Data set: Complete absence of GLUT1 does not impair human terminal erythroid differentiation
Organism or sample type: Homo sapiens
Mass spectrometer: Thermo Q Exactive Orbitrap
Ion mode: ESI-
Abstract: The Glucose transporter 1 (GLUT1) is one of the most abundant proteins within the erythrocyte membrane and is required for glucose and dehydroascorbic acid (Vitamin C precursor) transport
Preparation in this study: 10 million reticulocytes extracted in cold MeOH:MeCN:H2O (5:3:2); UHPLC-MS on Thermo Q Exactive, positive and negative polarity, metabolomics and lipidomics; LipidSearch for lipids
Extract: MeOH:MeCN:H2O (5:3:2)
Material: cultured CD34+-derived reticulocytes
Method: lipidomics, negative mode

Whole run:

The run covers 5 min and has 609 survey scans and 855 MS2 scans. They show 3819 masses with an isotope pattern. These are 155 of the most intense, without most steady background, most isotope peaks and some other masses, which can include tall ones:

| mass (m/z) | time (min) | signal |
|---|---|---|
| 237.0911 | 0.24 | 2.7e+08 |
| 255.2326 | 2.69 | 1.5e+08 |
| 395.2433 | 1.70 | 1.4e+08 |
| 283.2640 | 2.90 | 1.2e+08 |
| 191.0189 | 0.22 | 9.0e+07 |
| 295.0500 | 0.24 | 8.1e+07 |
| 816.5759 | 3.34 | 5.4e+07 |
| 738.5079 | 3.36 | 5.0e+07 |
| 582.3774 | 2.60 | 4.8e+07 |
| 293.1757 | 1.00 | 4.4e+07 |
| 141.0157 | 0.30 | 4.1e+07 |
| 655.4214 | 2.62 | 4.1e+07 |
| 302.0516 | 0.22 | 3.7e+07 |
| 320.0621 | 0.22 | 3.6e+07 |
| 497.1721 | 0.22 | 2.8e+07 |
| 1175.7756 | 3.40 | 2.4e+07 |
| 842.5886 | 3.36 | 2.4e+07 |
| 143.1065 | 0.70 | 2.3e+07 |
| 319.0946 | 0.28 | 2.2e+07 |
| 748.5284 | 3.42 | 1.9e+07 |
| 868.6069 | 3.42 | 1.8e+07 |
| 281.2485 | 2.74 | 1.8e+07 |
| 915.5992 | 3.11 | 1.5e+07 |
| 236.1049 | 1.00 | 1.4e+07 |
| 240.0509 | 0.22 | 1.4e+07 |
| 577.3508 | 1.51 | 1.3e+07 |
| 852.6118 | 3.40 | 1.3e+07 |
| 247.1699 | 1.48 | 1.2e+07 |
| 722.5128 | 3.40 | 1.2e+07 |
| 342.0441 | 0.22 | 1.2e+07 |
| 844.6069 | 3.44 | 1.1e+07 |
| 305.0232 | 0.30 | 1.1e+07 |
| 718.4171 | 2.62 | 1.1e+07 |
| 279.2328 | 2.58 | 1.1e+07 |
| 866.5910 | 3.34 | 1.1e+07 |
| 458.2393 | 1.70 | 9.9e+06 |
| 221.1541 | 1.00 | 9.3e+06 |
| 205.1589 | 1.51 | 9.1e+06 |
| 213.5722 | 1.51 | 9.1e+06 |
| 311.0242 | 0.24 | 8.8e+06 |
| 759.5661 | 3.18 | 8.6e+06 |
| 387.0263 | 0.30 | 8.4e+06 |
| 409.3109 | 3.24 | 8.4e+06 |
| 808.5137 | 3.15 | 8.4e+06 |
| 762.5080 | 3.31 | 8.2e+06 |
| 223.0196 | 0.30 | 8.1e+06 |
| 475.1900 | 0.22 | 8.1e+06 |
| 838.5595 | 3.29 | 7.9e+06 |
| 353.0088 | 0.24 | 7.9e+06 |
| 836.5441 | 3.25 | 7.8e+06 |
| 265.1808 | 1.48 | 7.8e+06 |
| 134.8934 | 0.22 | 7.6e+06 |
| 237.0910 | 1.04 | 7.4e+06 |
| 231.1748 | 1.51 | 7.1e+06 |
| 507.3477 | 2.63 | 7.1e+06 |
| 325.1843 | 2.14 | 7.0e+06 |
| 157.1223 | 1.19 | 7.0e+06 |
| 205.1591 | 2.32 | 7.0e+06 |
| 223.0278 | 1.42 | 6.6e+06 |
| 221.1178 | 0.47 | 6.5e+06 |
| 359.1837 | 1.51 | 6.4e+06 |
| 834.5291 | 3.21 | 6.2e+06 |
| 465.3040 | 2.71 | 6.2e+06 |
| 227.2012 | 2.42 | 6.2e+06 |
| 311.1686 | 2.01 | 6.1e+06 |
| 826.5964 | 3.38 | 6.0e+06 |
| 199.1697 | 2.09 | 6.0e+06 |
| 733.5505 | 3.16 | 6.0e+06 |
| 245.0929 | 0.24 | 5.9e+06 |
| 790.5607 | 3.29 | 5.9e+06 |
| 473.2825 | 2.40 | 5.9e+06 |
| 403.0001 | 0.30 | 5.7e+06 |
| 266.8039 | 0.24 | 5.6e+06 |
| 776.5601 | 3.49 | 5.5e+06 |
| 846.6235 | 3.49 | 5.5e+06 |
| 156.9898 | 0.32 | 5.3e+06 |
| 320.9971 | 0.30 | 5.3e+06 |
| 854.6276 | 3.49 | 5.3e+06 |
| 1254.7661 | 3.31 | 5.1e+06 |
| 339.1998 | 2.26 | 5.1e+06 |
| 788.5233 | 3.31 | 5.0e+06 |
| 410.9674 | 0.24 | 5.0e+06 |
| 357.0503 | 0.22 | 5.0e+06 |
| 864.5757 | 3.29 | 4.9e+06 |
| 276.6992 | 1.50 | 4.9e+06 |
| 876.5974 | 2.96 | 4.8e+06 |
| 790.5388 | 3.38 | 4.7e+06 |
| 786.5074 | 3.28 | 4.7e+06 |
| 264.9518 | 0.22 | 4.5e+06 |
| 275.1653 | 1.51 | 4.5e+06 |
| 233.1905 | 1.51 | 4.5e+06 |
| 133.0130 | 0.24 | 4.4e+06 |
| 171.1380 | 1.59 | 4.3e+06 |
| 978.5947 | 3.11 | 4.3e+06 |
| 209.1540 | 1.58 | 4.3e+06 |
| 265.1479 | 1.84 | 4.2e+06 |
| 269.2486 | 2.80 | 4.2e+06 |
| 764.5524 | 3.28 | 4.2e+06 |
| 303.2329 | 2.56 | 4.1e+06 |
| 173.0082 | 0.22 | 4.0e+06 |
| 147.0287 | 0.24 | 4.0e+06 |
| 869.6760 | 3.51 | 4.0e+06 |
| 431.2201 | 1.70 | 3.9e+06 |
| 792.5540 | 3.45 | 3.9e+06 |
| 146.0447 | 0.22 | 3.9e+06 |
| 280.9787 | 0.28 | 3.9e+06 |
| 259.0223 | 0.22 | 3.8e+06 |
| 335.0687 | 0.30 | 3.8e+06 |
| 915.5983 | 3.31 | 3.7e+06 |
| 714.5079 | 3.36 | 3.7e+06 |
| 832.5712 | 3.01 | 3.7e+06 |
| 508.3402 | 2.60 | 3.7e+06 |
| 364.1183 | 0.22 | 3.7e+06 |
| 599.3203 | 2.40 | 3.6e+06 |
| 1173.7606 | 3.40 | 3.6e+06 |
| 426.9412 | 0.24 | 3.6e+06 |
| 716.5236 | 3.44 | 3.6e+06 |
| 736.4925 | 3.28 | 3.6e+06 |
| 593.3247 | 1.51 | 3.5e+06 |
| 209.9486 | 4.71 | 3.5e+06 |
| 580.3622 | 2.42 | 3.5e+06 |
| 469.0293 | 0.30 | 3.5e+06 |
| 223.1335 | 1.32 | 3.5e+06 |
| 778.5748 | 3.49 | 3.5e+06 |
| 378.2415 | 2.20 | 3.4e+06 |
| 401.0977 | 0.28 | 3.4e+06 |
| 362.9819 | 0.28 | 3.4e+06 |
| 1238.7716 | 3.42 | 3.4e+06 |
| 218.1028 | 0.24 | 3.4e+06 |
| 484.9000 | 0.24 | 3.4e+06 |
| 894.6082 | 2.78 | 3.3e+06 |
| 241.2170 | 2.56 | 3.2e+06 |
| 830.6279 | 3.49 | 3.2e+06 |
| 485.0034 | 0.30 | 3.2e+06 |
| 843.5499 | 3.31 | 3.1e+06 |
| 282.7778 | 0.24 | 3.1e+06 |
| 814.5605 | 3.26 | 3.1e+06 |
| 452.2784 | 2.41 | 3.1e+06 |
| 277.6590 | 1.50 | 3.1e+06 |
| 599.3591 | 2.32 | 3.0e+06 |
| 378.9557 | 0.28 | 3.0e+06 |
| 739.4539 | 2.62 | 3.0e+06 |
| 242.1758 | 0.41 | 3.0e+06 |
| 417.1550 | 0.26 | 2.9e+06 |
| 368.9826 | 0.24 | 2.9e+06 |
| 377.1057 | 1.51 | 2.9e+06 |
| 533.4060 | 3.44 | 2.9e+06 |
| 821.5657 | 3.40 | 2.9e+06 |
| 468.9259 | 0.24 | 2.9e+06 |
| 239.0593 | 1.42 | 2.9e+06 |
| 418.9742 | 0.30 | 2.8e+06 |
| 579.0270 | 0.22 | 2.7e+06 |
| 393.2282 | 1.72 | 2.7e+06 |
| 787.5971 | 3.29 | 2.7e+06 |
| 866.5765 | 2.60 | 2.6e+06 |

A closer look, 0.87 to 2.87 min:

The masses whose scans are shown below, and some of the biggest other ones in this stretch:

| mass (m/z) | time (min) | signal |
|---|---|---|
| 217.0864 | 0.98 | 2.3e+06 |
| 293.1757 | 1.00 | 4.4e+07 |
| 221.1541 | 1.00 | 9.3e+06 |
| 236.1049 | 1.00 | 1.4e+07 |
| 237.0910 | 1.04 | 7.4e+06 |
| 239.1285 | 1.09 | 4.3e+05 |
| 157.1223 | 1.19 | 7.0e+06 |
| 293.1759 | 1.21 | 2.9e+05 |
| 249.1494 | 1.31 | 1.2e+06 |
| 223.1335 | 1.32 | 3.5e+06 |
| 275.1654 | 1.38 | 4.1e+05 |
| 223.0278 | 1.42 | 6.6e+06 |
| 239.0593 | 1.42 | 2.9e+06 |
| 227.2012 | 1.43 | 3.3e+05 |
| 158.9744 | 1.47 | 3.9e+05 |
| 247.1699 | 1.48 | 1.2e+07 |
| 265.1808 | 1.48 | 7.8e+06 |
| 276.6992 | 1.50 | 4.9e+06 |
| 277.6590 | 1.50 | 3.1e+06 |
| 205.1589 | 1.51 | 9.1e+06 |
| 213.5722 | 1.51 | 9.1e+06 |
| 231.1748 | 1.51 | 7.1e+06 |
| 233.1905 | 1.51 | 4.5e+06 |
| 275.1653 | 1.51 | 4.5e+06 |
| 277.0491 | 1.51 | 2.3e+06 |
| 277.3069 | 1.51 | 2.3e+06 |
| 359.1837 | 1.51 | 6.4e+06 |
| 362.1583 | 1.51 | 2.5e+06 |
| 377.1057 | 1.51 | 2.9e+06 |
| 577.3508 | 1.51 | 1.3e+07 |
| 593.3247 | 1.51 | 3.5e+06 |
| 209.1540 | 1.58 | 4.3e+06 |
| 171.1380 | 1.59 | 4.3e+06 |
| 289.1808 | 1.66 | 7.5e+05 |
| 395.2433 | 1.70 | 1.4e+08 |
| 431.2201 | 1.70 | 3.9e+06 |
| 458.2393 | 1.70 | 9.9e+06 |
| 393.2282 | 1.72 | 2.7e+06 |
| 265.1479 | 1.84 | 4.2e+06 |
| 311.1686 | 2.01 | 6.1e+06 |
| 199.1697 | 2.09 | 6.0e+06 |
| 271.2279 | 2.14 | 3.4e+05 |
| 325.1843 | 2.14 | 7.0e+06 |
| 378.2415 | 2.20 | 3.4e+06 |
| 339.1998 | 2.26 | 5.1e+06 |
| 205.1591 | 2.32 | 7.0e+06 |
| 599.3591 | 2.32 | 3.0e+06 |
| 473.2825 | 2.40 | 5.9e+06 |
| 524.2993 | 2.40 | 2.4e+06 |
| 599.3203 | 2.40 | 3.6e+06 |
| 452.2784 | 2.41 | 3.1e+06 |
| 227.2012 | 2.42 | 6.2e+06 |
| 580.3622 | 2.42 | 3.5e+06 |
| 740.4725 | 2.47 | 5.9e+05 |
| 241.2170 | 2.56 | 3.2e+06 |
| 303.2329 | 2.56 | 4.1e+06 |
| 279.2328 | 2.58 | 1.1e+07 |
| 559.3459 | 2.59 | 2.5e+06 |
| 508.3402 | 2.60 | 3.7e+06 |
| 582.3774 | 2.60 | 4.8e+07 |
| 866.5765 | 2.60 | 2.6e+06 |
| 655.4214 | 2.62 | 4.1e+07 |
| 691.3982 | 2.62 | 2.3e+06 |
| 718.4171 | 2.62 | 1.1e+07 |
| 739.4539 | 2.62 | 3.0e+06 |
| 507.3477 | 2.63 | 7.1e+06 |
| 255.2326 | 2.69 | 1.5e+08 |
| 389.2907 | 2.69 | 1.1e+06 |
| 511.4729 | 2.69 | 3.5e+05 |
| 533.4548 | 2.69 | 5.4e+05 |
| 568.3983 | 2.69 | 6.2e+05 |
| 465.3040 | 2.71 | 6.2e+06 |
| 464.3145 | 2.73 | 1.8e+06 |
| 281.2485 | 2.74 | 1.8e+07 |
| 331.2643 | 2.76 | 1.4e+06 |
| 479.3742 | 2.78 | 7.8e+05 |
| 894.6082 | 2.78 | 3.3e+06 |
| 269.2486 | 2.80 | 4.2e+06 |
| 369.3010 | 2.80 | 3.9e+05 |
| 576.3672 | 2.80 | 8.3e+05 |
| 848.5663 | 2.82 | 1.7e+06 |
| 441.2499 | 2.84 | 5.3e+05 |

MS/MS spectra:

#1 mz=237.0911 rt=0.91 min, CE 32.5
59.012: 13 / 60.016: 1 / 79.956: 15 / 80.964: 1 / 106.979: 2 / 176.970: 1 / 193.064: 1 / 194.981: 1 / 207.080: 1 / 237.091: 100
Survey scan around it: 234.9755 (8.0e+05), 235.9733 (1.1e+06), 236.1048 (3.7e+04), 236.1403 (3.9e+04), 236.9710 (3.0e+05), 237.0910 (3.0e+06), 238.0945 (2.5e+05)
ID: [M-H]- of C8H18N2O4S, probably 4-(2-Hydroxyethyl)-1-piperazineethanesulfonic acid, O=S(=O)(O)CCN1CCN(CCO)CC1.

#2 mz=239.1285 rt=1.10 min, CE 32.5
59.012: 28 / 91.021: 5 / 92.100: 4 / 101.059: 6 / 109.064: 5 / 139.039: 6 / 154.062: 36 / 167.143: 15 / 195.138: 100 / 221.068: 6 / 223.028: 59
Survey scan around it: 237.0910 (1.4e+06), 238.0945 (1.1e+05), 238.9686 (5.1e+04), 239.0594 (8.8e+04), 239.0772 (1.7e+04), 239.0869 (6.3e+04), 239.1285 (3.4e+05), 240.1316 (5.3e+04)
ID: Likely formula C13H20O4 ([M-H]-, ion C13H19O4-).
Structure candidates for C13H20O4 [M-H]-, most likely first:
CC(C)CC(=O)C1=C(O)C(CC(C)C)OC1=O, p=0.20
not listed, p=0.80
Peak assignments:
m/z 195.138 C12H19O2- (loss of CO2)
m/z 167.143 C11H19O- (loss of C2O3)
m/z 154.062 C8H10O3-•
m/z 139.039 C7H7O3-
m/z 101.059 C5H9O2-

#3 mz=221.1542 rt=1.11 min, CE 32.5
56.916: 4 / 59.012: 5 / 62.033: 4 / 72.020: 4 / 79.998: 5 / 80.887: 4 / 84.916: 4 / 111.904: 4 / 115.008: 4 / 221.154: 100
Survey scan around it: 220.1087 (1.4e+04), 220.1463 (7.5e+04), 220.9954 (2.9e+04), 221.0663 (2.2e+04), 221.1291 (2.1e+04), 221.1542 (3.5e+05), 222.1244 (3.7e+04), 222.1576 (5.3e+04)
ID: Ion formula probably C14H21O2-. Possibly formed in the source.

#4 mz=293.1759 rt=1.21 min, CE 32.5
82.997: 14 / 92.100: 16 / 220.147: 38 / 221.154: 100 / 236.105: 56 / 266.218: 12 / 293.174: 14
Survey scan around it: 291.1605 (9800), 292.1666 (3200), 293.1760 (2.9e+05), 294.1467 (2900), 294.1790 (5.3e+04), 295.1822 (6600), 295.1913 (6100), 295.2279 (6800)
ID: Tentatively CC(C)(C)C1=CC(O)(CCC(=O)O)C=C(C(C)(C)C)C1=O or a related isomer (C17H26O4, [M-H]-).
Structure candidates for C17H26O4 [M-H]-, most likely first:
CC(C)(C)C1=CC(O)(CCC(=O)O)C=C(C(C)(C)C)C1=O, p=0.48
2-(3,5-ditert-butyl-4-hydroxyphenoxy)propanoic acid, CC(Oc1cc(C(C)(C)C)c(O)c(C(C)(C)C)c1)C(=O)O, p=0.10
not listed, p=0.42
Peak assignments:
m/z 293.174 C17H25O4- precursor
m/z 236.105 C13H16O4-•
m/z 221.154 C14H21O2- (loss of C3H4O2)
m/z 220.147 C14H20O2-•

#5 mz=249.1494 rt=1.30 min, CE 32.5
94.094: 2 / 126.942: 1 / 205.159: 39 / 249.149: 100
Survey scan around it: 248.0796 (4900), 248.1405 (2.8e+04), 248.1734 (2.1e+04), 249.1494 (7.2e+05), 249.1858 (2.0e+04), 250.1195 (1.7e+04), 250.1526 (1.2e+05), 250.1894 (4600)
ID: The ion is C15H21O3-.
Peak assignments:
m/z 249.149 C15H21O3- precursor
m/z 205.159 C14H21O- (loss of CO2)

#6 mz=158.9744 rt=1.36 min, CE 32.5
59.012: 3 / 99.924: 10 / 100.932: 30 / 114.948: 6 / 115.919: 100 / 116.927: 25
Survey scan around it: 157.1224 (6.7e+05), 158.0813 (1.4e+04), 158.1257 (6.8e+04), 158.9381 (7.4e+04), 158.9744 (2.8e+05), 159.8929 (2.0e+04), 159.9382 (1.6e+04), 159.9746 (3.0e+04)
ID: Likely inorganic or metal-containing ion.

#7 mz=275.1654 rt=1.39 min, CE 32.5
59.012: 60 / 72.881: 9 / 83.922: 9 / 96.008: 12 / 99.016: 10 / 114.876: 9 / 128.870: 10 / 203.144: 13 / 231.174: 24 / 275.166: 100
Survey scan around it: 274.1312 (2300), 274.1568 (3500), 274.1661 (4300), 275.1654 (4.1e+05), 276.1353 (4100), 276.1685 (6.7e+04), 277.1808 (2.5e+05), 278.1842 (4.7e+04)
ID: The ion is C17H23O3-. This scan alone may not settle the call.

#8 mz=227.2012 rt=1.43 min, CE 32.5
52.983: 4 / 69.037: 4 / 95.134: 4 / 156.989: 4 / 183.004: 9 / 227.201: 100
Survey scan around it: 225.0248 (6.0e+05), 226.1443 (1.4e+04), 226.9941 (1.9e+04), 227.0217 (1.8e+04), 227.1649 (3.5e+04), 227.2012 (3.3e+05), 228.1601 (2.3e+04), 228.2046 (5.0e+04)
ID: Ion formula probably C14H27O2-.

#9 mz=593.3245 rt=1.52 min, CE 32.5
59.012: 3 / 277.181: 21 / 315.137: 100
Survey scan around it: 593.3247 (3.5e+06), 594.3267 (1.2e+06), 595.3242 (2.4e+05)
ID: C32H50O8P- fits the precursor's mass; [M-H]- of C32H51O8P. Structure not assigned.
Peak assignments:
m/z 315.137 C22H19O2-
m/z 277.181 C17H25O3-

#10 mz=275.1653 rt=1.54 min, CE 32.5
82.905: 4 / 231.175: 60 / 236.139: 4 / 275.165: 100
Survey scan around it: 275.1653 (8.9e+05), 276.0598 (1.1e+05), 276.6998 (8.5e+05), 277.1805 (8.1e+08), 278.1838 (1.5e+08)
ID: Likely formula C17H24O3 ([M-H]-, ion C17H23O3-).
Structure candidates for C17H24O3 [M-H]-, most likely first:
3,5-Di-tert-butyl-4-hydroxycinnamic acid, (E)-, CC(C)(C)c1cc(C=CC(=O)O)cc(C(C)(C)C)c1O, p=0.33
not listed, p=0.67
Peak assignments:
m/z 275.165 C17H23O3- precursor
m/z 231.175 C16H23O- (loss of CO2)

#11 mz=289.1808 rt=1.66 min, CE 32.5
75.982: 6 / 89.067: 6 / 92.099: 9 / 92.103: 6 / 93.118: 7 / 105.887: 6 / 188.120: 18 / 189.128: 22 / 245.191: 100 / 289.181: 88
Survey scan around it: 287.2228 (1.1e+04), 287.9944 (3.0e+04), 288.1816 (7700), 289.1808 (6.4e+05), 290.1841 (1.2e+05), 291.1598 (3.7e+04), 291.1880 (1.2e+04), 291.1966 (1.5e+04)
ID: Likely formula C18H26O3 ([M-H]-, ion C18H25O3-).
Structure candidates for C18H26O3 [M-H]-, most likely first:
CC(C)(C)CC1=CC(=CC(=O)O)C=C(CC(C)(C)C)C1=O, p=0.05
4-(3,5-ditert-butyl-4-hydroxyphenyl)but-3-enoic acid, CC(C)(C)c1cc(C=CCC(=O)O)cc(C(C)(C)C)c1O, p=0.04
CCC(C(=O)O)=C1C=C(C(C)(C)C)C(=O)C(C(C)(C)C)=C1, p=0.03
not listed, p=0.88
Peak assignments:
m/z 289.181 C18H25O3- precursor
m/z 245.191 C17H25O- (loss of CO2)
m/z 189.128 C13H17O-
m/z 188.120 C13H16O-•

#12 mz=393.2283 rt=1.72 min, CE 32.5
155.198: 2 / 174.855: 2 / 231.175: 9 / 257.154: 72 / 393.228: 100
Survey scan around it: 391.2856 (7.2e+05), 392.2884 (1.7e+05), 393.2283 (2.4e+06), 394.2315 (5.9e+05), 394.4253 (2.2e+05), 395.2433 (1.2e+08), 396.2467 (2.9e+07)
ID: The ion is C22H33O6-.
Peak assignments:
m/z 393.228 C22H33O6- precursor
m/z 257.154 C17H21O2-
m/z 231.175 C16H23O-

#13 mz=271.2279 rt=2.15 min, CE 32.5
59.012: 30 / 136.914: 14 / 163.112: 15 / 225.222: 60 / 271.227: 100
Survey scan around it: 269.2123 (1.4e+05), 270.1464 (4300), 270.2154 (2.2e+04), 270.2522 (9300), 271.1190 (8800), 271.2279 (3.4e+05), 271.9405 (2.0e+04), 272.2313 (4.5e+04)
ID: The ion is C16H31O3-. Likely class: Fatty Acyls.
Peak assignments:
m/z 271.227 C16H31O3- precursor
m/z 225.222 C15H29O- (loss of CH2O2)

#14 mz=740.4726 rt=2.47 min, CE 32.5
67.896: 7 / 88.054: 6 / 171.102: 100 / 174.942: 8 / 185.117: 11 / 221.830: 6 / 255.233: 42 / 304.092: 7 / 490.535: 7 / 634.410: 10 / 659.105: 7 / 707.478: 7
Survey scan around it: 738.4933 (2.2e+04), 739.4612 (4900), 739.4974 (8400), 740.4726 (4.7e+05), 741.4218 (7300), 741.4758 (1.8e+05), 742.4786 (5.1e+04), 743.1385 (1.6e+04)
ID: The ion is best explained as C36H71NO12P-.
Peak assignments:
m/z 255.233 C16H31O2-
m/z 185.117 C10H17O3-
m/z 171.102 C9H15O3-

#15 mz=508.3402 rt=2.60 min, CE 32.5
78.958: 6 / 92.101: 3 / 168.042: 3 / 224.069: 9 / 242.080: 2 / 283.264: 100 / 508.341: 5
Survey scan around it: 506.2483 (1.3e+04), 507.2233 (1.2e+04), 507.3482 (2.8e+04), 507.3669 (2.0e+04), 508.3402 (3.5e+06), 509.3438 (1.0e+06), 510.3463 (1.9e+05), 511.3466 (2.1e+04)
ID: The ion is C25H51NO7P-. Likely class: Glycerophospholipids.
Peak assignments:
m/z 508.341 C25H51NO7P- precursor
m/z 283.264 C18H35O2-
m/z 224.069 C7H15NO5P-

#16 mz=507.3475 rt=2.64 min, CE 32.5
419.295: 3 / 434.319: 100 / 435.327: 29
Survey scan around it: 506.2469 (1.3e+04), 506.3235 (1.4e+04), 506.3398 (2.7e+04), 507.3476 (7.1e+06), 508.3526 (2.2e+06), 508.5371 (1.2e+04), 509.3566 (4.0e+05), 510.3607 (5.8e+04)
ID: Ion formula probably C33H47O4-.
Peak assignments:
m/z 435.327 C30H43O2- (loss of C3H4O2)
m/z 434.319 C30H42O2-•

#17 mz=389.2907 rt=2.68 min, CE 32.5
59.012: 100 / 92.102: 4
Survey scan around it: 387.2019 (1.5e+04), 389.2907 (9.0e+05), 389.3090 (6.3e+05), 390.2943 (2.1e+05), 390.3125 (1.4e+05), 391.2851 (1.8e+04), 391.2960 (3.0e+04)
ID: Ion formula probably C21H41O6-. Much of the strong signal is not assigned to this ion.

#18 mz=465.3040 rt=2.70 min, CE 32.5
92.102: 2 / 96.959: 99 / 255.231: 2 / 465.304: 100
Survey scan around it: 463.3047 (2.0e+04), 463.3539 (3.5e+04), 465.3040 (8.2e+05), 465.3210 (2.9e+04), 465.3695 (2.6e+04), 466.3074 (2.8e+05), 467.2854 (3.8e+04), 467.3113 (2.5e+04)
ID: Ion formula probably C27H45O4S-.

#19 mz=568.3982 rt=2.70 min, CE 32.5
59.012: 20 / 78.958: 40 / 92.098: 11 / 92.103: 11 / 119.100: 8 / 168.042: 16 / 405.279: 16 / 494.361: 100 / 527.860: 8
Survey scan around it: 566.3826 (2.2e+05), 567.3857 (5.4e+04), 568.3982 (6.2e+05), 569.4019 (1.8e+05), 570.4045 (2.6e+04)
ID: Likely formula C26H56NO6P ([M+CH3COO]-, ion C28H59NO8P-). Likely class: Glycerophospholipids.
Peak assignments:
m/z 494.361 C25H53NO6P- (loss of C3H6O2)
m/z 168.042 C4H11NO4P-

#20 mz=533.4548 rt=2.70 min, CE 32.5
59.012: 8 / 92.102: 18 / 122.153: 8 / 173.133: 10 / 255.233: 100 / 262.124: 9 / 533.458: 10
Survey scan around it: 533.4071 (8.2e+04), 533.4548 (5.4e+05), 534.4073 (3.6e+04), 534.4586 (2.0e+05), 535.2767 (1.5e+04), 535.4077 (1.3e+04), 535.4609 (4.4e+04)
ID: Likely formula C32H64O4 ([M+Na-2H]-, ion C32H62NaO4-). This ion alone may not settle the call.
Peak assignments:
m/z 533.458 C32H62NaO4- precursor
m/z 255.233 C16H31O2-
m/z 173.133 C13H17-

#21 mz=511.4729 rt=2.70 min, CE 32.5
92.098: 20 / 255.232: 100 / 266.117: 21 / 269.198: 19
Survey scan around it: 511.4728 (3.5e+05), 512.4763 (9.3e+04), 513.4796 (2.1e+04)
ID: Elutes with scan 20, and the two masses fit one molecule, C32H64O4, as [M+Na-2H]- there and [M-H]- here. That would make the ion C32H63O4-.
Peak assignments:
m/z 255.232 C16H31O2-

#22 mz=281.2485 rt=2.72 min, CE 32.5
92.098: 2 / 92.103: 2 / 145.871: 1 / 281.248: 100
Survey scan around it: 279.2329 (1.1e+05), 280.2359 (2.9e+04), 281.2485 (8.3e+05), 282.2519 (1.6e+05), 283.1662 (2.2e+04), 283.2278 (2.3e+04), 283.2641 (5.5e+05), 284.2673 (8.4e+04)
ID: The ion is C18H33O2-. Possibly formed in the source.

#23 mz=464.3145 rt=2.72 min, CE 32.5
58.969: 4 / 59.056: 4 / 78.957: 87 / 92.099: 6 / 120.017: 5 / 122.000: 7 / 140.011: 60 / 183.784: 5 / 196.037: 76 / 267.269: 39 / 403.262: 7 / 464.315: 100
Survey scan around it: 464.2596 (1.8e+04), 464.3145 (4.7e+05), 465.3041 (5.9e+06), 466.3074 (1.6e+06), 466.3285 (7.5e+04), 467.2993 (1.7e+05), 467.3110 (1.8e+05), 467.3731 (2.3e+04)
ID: The ion is C23H47NO6P-.
Peak assignments:
m/z 464.315 C23H47NO6P- precursor
m/z 403.262 C21H40O5P- (loss of C2H7NO)
m/z 267.269 C18H35O-
m/z 196.037 C5H11NO5P-
m/z 140.011 C2H7NO4P-
m/z 122.000 C2H5NO3P-

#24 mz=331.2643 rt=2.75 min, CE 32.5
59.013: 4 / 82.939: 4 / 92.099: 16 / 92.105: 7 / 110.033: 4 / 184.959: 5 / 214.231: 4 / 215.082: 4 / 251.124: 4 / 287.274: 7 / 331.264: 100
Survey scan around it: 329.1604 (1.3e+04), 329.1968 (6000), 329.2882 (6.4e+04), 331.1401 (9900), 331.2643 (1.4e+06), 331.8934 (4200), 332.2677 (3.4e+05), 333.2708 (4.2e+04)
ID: Ion formula probably C22H35O2-. Possibly formed in the source.

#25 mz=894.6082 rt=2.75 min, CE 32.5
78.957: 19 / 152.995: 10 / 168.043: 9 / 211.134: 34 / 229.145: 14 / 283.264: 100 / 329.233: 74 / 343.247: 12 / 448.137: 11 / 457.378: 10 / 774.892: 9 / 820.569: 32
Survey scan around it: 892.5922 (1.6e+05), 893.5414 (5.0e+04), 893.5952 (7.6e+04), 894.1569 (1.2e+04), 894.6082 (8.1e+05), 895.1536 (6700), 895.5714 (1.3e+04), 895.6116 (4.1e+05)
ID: Ion formula probably C46H89NO13P-.
Peak assignments:
m/z 820.569 C43H83NO11P- (loss of C3H6O2)
m/z 457.378 C27H54O3P-
m/z 343.247 C19H35O5-
m/z 329.233 C18H33O5-
m/z 229.145 C12H21O4-
m/z 211.134 C12H19O3-
m/z 168.043 C4H11NO4P-
m/z 152.995 C3H6O5P-

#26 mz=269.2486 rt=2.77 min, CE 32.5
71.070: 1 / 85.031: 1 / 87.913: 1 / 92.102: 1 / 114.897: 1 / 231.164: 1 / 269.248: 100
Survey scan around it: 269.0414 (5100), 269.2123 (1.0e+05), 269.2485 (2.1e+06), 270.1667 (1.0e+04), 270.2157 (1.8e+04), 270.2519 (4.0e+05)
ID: Ion formula probably C17H33O2-.

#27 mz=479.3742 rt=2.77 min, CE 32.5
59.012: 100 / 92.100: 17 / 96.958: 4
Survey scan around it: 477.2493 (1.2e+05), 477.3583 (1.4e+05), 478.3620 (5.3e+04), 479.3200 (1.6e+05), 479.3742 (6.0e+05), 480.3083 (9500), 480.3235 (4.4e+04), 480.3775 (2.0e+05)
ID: Ion formula probably C29H51O5-. This scan alone may not settle the call. Much of the strong signal is not assigned to this ion.

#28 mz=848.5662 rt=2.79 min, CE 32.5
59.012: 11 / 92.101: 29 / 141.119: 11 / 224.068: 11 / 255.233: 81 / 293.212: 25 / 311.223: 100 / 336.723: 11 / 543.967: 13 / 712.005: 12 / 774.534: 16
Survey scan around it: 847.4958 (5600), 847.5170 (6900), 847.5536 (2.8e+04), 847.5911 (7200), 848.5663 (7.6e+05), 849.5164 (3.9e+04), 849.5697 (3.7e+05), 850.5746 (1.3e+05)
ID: The ion is C44H83NO12P-.
Peak assignments:
m/z 293.212 C18H29O3-
m/z 255.233 C16H31O2-
m/z 224.068 C7H15NO5P-

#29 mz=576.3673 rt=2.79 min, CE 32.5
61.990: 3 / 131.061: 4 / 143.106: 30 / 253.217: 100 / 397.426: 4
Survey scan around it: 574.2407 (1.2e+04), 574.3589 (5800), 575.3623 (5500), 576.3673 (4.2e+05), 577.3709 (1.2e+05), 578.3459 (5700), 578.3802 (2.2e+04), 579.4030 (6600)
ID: Probably PE 24:1, C29H56NO8P, as [M-H]-.
Peak assignments:
m/z 253.217 C16H29O2-
m/z 143.106 C8H15O2-

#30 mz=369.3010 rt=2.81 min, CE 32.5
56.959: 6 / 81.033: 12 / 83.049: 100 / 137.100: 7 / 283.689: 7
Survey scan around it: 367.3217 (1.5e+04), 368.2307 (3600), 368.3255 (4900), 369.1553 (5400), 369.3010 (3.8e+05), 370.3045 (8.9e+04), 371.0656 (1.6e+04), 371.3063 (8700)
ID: Likely formula C22H42O4 ([M-H]-, ion C22H41O4-). Much of the strong signal is not assigned to this ion.

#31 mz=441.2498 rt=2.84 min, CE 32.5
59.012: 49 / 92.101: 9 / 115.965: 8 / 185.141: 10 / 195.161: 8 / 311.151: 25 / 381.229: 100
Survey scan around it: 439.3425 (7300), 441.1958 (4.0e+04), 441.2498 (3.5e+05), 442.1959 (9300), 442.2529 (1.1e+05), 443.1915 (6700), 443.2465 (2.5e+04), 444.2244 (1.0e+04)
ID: The ion is C23H37O8-. This ion alone may not settle the call.

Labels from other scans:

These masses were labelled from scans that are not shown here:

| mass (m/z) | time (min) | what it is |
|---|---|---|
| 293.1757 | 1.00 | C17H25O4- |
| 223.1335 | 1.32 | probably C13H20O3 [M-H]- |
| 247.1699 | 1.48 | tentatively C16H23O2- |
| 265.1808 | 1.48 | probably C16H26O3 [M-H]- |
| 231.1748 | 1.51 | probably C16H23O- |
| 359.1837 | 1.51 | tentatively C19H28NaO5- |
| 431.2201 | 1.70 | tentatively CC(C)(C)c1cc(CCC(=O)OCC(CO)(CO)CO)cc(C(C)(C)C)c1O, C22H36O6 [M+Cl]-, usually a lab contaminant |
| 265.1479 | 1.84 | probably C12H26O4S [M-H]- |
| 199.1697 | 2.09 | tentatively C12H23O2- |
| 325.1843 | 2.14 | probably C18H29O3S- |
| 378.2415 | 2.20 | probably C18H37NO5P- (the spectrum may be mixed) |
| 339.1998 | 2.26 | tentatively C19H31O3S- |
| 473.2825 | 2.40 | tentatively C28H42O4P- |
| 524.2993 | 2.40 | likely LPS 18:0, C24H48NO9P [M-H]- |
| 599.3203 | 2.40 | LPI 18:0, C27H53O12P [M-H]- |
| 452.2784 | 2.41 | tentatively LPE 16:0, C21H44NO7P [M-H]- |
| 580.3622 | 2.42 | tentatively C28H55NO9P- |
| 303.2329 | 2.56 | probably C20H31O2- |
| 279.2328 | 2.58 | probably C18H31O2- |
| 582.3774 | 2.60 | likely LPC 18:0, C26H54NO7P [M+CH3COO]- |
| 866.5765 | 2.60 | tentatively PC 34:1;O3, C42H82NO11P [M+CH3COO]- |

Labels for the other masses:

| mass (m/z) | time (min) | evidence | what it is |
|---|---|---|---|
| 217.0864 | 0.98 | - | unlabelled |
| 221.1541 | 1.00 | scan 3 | tentatively C14H21O2- |
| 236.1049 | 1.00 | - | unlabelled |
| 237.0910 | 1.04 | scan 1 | likely 4-(2-Hydroxyethyl)-1-piperazineethanesulfonic acid, C8H18N2O4S [M-H]-, usually a lab contaminant |
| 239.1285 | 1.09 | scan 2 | probably C13H20O4 [M-H]- |
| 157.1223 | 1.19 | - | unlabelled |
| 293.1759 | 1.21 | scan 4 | tentatively CC(C)(C)C1=CC(O)(CCC(=O)O)C=C(C(C)(C)C)C1=O or an isomer, C17H26O4 [M-H]-, usually a lab contaminant |
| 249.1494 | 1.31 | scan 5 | C15H21O3- |
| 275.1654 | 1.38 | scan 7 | probably C17H23O3- |
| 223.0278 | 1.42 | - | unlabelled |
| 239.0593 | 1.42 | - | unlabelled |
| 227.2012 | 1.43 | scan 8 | tentatively C14H27O2- |
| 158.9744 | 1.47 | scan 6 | probably an inorganic or metal-containing ion |
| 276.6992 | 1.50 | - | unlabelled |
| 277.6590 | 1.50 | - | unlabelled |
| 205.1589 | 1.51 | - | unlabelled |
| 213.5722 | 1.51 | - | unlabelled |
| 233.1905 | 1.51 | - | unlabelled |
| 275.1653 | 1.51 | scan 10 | probably C17H24O3 [M-H]- |
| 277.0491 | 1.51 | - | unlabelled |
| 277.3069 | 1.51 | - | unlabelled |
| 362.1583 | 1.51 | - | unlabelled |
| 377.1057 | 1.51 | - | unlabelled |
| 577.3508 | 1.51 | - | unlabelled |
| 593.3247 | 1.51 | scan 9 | probably C32H51O8P [M-H]- |
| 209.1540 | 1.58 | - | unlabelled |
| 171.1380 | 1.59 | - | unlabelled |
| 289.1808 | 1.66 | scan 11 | probably C18H26O3 [M-H]- |
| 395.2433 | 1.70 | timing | probably [M-H]- of the molecule that gives 431.2201 (C22H36O6), usually a lab contaminant |
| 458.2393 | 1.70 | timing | probably [M+NO3]- of the molecule that gives 431.2201 (C22H36O6), usually a lab contaminant |
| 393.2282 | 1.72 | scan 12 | C22H33O6- |
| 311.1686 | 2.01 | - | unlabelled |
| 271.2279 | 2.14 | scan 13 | C16H31O3- |
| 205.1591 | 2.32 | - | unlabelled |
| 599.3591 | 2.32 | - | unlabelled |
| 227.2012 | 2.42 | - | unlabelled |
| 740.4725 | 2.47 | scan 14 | C36H71NO12P- |
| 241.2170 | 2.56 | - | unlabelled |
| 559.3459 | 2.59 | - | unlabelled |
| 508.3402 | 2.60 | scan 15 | C25H51NO7P- |
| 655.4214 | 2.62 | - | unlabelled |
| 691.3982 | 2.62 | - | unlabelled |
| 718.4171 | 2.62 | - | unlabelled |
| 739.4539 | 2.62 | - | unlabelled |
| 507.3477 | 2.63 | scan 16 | tentatively C33H47O4- |
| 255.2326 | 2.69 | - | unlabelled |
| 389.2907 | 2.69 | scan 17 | tentatively C21H41O6- (the spectrum may be mixed) |
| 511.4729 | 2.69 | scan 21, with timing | probably [M-H]- of the molecule that gives 533.4548 (C32H64O4) |
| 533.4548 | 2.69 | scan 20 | probably C32H64O4 [M+Na-2H]- |
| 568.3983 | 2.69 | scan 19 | probably C26H56NO6P [M+CH3COO]- |
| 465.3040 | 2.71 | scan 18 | tentatively C27H45O4S- |
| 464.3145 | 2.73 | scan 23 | C23H47NO6P- |
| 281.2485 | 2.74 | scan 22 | probably C18H33O2- |
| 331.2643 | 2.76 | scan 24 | tentatively C22H35O2- |
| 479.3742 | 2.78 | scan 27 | tentatively C29H51O5- (the spectrum may be mixed) |
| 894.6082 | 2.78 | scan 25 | tentatively C46H89NO13P- |
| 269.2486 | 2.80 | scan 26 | tentatively C17H33O2- |
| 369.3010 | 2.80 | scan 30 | probably C22H42O4 [M-H]- (the spectrum may be mixed) |
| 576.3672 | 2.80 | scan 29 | likely PE 24:1, C29H56NO8P [M-H]- |
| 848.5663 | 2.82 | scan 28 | C44H83NO12P- |
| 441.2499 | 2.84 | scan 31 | probably C23H37O8- |

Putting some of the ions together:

- At 1.70 min, 3 masses probably come from one molecule, tentatively CC(C)(C)c1cc(CCC(=O)OCC(CO)(CO)CO)cc(C(C)(C)C)c1O (C22H36O6), usually a lab contaminant: 431.2201 [M+Cl]-, 395.2433 [M-H]- and 458.2393 [M+NO3]-.
- At 2.69 min, 2 masses probably come from one molecule, C32H64O4: 533.4548 [M+Na-2H]- and 511.4729 [M-H]-.